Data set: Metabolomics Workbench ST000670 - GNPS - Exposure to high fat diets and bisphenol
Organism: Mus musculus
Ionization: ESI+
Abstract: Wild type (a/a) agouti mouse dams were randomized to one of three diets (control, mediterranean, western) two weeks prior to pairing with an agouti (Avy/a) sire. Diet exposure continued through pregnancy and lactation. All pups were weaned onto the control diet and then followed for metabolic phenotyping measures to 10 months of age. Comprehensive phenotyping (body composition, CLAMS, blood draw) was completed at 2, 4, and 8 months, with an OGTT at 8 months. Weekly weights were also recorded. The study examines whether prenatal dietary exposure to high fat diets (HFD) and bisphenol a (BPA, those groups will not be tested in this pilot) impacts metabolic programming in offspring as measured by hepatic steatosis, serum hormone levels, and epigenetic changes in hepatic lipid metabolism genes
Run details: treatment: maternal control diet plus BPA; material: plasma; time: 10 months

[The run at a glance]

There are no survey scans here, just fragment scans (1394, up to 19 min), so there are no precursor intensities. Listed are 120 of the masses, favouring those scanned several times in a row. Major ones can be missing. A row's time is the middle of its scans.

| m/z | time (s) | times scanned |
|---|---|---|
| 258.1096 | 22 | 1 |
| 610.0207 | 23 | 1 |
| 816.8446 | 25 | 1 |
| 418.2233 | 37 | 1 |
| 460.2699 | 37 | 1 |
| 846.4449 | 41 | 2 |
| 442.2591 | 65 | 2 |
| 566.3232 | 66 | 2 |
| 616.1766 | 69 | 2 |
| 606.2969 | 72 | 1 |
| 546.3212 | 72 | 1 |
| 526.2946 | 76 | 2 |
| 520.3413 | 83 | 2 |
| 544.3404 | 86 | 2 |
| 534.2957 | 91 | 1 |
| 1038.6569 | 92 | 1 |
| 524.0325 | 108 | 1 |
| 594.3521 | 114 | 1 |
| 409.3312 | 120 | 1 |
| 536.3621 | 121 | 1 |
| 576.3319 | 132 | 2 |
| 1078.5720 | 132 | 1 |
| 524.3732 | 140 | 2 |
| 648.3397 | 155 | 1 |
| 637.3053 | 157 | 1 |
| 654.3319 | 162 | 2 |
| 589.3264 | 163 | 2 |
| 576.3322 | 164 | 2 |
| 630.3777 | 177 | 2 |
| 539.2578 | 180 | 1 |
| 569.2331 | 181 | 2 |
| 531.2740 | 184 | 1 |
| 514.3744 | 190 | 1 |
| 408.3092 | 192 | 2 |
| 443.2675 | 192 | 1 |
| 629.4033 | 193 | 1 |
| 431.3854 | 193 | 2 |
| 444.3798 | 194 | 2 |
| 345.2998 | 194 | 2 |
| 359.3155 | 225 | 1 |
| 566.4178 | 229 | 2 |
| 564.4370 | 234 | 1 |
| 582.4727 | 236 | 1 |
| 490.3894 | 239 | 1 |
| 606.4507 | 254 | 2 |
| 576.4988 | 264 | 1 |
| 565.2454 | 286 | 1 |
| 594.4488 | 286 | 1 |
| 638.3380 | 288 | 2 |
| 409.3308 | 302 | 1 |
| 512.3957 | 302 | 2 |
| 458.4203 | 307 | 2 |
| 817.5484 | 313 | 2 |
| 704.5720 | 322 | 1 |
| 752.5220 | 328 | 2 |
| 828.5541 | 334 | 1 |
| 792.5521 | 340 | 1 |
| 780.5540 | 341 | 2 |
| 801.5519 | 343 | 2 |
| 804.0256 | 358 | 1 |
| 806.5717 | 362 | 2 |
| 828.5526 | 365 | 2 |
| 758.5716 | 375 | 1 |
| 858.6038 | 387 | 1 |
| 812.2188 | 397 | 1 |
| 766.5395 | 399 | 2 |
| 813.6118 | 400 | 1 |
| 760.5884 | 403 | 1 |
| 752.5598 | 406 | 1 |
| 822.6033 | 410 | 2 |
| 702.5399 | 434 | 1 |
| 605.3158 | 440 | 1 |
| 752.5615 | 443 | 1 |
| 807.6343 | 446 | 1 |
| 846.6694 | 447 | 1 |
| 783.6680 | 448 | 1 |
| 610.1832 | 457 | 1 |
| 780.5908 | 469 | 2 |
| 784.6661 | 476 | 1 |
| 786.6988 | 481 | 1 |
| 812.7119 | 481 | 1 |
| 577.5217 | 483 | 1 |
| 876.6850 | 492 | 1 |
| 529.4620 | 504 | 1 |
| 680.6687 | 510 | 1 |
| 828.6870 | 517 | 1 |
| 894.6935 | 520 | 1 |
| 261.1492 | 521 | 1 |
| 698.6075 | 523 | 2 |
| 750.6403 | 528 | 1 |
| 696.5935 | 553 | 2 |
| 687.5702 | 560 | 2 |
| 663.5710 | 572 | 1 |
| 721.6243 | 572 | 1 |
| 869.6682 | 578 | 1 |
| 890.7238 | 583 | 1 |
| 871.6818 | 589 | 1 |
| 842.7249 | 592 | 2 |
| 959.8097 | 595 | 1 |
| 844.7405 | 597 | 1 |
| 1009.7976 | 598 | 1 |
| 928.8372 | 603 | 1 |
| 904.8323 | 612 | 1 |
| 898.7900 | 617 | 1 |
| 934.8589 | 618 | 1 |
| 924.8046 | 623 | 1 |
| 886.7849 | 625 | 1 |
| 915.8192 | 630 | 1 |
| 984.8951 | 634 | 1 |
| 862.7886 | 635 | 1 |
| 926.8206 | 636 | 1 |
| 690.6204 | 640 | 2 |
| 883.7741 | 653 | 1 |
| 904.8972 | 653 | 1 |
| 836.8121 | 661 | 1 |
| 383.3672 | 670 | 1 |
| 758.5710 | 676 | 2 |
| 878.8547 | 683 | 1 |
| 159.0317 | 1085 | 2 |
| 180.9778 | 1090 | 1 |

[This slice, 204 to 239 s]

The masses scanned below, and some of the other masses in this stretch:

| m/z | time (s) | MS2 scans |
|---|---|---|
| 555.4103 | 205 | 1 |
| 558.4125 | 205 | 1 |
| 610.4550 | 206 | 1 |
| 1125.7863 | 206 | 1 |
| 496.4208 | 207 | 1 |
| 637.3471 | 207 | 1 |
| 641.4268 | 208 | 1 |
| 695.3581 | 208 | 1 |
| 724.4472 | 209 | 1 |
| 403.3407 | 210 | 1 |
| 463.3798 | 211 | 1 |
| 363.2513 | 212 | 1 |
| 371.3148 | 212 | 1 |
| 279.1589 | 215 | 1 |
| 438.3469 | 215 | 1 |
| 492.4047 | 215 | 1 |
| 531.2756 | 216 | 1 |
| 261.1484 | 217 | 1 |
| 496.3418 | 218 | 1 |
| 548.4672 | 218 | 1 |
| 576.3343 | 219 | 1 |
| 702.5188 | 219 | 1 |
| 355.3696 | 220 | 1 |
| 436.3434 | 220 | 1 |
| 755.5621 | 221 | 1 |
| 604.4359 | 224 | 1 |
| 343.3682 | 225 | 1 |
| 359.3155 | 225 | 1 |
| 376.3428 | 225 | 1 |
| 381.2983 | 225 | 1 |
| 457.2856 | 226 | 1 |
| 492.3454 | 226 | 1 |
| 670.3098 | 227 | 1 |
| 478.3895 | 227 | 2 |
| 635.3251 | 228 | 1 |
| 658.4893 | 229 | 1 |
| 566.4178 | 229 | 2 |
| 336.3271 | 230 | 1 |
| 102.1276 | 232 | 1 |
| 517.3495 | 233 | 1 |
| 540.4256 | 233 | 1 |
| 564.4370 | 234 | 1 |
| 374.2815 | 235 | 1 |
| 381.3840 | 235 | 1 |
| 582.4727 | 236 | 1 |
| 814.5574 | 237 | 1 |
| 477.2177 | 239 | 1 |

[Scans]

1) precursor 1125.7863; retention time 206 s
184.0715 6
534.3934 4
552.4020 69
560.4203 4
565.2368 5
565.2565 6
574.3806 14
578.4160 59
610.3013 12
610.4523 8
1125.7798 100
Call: Best ion formula, uncertain: C56H116N2NaO14P2+. This ion alone may not settle the call. Some main peaks are unassigned, so the spectrum may be mixed.

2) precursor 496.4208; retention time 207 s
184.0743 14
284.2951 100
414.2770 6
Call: Best ion formula, uncertain: C26H58NO7+. This spectrum alone may not be enough to confirm it. Some main peaks are unassigned, so the spectrum may be mixed.

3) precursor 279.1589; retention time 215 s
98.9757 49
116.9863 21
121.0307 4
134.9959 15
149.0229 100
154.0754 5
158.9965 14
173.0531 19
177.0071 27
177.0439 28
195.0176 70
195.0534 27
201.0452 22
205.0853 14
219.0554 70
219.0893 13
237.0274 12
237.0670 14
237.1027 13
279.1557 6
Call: Likely formula C16H22O4 ([M+H]+, ion C16H23O4+). Some main peaks are unassigned, so the spectrum may be mixed.

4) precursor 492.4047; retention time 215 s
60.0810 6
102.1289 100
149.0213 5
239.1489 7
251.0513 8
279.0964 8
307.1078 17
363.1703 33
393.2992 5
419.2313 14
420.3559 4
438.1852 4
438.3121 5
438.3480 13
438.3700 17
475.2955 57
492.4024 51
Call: Best ion formula, uncertain: C30H54NO4+. A better scan would help confirm this. Confidence 0.78.
Annotated peaks:
  60.0810 = C3H10N+
  102.1289 = C6H16N+
  393.2992 = C24H41O4+ (C6H13N lost)
  438.3480 = C30H46O2+•
  492.4024 = C30H54NO4+ precursor

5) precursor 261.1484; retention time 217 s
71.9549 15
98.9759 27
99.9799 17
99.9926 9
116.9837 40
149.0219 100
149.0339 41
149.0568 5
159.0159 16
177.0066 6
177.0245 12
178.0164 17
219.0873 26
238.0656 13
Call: Best ion formula, uncertain: C16H21O3+. A better scan would help confirm this.

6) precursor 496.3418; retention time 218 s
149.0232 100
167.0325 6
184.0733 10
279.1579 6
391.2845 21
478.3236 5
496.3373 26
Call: The ion is C24H51NO7P+. Confidence 0.99. Class: Glycerophospholipids.
Annotated peaks:
  149.0232 = C8H5O3+
  184.0733 = C5H15NO4P+
  391.2845 = C24H39O4+
  496.3373 = C24H51NO7P+ precursor

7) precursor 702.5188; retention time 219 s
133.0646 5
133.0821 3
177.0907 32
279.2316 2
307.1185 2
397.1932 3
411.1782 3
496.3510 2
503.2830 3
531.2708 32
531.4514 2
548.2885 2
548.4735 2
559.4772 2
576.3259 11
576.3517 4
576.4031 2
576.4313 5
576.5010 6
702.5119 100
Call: [M+H]+ of C39H67N5O6; probably Soblidotin, CCC(C)C(C(CC(=O)N1CCCC1C(OC)C(C)C(=O)NCCc1ccccc1)OC)N(C)C(=O)C(NC(=O)C(C(C)C)N(C)C)C(C)C or a near isomer. A better scan would help confirm this. Confidence 0.85.
Ranked candidates for C39H67N5O6 [M+H]+:
  Soblidotin, CCC(C)C(C(CC(=O)N1CCCC1C(OC)C(C)C(=O)NCCc1ccccc1)OC)N(C)C(=O)C(NC(=O)C(C(C)C)N(C)C)C(C)C, p=0.11
  something else, p=0.89
Annotated peaks:
  133.0646 = C9H9O+
  177.0907 = C11H13O2+
  279.2316 = C18H31O2+
  503.2830 = C26H39N4O6+
  548.4735 = C28H62N5O5+
  576.4313 = C37H56N2O3+•
  702.5119 = C39H68N5O6+ precursor

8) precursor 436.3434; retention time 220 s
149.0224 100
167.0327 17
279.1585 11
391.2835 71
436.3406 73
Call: Likely formula C26H42O4 ([M+NH4]+, ion C26H46NO4+). Confidence 0.94. Class: Benzene and substituted derivatives.
Annotated peaks:
  149.0224 = C8H5O3+
  167.0327 = C8H7O4+
  279.1585 = C16H23O4+
  391.2835 = C24H39O4+ (C2H7N lost)
  436.3406 = C26H46NO4+ precursor

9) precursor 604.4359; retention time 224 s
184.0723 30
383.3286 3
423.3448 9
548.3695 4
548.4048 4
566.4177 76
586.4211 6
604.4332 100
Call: Lipid: LPC 24:2 (C32H62NO7P, [M+H]+).
Annotated peaks:
  184.0723 = C5H15NO4P+
  423.3448 = C26H47O4+
  548.3695 = C28H55NO7P+ (C4H8 lost)
  548.4048 = C29H59NO6P+ (C3H4O lost)
  566.4177 = C29H61NO7P+ (C3H2 lost)
  586.4211 = C32H61NO6P+ (H2O lost)
  604.4332 = C32H63NO7P+ precursor

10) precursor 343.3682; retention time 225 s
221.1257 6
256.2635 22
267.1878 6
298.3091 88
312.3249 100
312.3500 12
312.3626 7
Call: Neutral losses: CH5N to 312.3249, C2H7N to 298.3091. Candidate ion formulas, none certain: C21H47N2O+ 0.58. If right, neutral C21H46N2O, [M+H]+. Assuming C21H47N2O+: peaks explained: 312.3249 C20H42NO+, 298.3091 C19H40NO+, 256.2635 C16H34NO+. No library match.

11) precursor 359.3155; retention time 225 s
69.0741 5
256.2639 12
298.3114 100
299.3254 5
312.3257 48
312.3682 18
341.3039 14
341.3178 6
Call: The ion is C21H43O4+. Some main peaks are unassigned, so the spectrum may be mixed.

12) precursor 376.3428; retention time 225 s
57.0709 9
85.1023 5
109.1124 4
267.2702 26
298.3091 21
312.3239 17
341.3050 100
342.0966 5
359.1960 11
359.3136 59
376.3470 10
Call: The ion is C21H46NO4+. Confidence 1.00. Class: Glycerolipids.
Annotated peaks:
  57.0709 = C4H9+
  85.1023 = C6H13+
  267.2702 = C18H35O+
  298.3091 = C19H40NO+ (C2H6O3 lost)
  312.3239 = C20H42NO+ (CH2O2 + H2O lost)
  341.3050 = C21H41O3+ (H2O + NH3 lost)
  359.3136 = C21H43O4+ (NH3 lost)

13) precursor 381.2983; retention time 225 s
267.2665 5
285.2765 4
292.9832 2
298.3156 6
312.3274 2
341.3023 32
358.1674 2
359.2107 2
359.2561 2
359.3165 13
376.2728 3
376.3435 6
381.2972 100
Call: The ion is C21H42NaO4+. This ion alone may not settle the call.

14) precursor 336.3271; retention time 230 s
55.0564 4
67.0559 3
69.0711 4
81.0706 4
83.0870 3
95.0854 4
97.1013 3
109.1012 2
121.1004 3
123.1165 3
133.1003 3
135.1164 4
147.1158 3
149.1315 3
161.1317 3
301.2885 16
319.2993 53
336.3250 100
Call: The ion is C22H42NO+. Confidence 0.99.
Annotated peaks:
  69.0711 = C5H9+
  81.0706 = C6H9+
  95.0854 = C7H11+
  97.1013 = C7H13+
  109.1012 = C8H13+
  121.1004 = C9H13+
  123.1165 = C9H15+
  133.1003 = C10H13+
  135.1164 = C10H15+
  147.1158 = C11H15+
  149.1315 = C11H17+
  161.1317 = C12H17+
  301.2885 = C22H37+ (H2O + NH3 lost)
  319.2993 = C22H39O+ (NH3 lost)
  336.3250 = C22H42NO+ precursor

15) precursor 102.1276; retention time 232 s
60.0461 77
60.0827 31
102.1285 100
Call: Best ion formula, uncertain: C6H16N+.

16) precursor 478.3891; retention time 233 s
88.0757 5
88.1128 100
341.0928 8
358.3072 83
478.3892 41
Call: Best ion formula, uncertain: C29H52NO4+. A better scan would help confirm this. Confidence 0.84.
Annotated peaks:
  88.0757 = C4H10NO+
  88.1128 = C5H14N+
  478.3892 = C29H52NO4+ precursor

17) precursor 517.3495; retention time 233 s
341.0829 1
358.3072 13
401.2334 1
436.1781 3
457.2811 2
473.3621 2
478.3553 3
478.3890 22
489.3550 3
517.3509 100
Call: The ion is C29H50NaO6+. This ion alone may not settle the call.

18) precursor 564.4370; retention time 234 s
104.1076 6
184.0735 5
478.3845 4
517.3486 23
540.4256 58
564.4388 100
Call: Best ion formula, uncertain: C30H63NO6P+.

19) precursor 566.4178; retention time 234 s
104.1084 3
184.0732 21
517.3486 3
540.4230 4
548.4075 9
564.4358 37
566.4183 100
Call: Fragments are those of a lysophosphatidylcholine. Mass fits LPC 21:0, C29H60NO7P, as [M+H]+.
Annotated peaks:
  184.0732 = C5H15NO4P+
  548.4075 = C29H59NO6P+ (H2O lost)
  566.4183 = C29H61NO7P+ precursor

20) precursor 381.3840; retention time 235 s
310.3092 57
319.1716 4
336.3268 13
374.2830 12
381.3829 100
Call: Best ion formula, uncertain: C24H49N2O+. Confidence 0.68.
Ranked candidates for C24H49N2O [M]+:
  1-(4,4-dimethylpiperazin-4-ium-1-yl)octadecan-1-one, CCCCCCCCCCCCCCCCCC(=O)N1CC[N+](C)(C)CC1, p=0.11
  something else, p=0.89
Annotated peaks:
  310.3092 = C20H40NO+ (C4H9N lost)
  336.3268 = C22H42NO+ (C2H7N lost)
  381.3829 = C24H49N2O+ precursor

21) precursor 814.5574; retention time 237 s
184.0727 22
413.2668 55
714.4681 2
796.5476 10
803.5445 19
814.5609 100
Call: Best ion formula, uncertain: C44H81NO10P+. Confidence 0.51.
Ranked candidates for C44H80NO10P [M+H]+:
  CCCCCCCCCCCCCCC=COCC(COP(=O)([O-])OCC[N+](C)(C)C)OC(=O)CCCC=CCC1C(O)CC(=O)C1C=CC(O)CCCCC, p=0.06
  CCCCCCCCCCCCCCC=COC(COC(=O)CCCC=CCC1C(O)CC(=O)C1C=CC(O)CCCCC)COP(=O)([O-])OCC[N+](C)(C)C, p=0.04
  something else, p=0.90
Annotated peaks:
  184.0727 = C5H15NO4P+
  714.4681 = C38H69NO9P+
  796.5476 = C44H79NO9P+ (H2O lost)
  814.5609 = C44H81NO10P+ precursor

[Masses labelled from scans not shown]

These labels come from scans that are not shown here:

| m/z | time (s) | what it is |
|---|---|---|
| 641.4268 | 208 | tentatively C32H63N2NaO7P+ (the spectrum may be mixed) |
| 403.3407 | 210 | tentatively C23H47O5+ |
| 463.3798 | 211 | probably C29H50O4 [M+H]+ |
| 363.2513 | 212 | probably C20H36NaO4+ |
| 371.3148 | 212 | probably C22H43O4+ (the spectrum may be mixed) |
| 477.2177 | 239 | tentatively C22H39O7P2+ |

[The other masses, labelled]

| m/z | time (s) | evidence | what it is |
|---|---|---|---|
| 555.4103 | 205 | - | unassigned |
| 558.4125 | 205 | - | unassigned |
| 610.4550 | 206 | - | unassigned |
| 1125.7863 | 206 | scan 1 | tentatively C56H116N2NaO14P2+ (the spectrum may be mixed) |
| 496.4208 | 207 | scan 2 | tentatively C26H58NO7+ (the spectrum may be mixed) |
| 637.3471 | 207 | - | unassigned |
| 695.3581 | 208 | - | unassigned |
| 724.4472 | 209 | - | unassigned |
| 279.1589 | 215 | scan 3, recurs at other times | probably C16H22O4 [M+H]+ (the spectrum may be mixed) (perhaps background, or a peak's tail) |
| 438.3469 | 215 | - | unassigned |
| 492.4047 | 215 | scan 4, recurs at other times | tentatively C30H54NO4+ (perhaps background, or a peak's tail) |
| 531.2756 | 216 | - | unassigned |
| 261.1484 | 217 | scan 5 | tentatively C16H21O3+ |
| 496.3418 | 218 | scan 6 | C24H51NO7P+ |
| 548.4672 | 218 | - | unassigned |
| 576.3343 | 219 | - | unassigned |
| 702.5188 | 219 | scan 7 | likely Soblidotin or an isomer, C39H67N5O6 [M+H]+ |
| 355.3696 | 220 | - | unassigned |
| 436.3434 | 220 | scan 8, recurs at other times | probably C26H42O4 [M+NH4]+ (perhaps background, or a peak's tail) |
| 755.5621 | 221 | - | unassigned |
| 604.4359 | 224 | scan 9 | LPC 24:2, C32H62NO7P [M+H]+ |
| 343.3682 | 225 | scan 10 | unassigned |
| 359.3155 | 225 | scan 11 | probably C21H43O4+ (the spectrum may be mixed) |
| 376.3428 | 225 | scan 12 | C21H46NO4+ |
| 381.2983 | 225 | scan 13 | probably C21H42NaO4+ |
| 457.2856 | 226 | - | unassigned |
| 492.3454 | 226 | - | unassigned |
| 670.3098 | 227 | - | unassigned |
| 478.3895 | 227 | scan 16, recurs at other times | tentatively C29H52NO4+ (perhaps background, or a peak's tail) |
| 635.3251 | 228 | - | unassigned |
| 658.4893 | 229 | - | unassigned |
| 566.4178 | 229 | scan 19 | LPC 21:0, C29H60NO7P [M+H]+ |
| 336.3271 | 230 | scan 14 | C22H42NO+ |
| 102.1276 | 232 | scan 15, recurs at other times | tentatively C6H16N+ (perhaps background, or a peak's tail) |
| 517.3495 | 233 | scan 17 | probably C29H50NaO6+ |
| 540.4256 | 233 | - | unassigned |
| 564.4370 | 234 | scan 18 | tentatively C30H63NO6P+ |
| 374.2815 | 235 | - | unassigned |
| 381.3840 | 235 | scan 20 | tentatively C24H49N2O+ |
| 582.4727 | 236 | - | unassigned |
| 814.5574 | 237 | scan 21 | tentatively C44H81NO10P+ |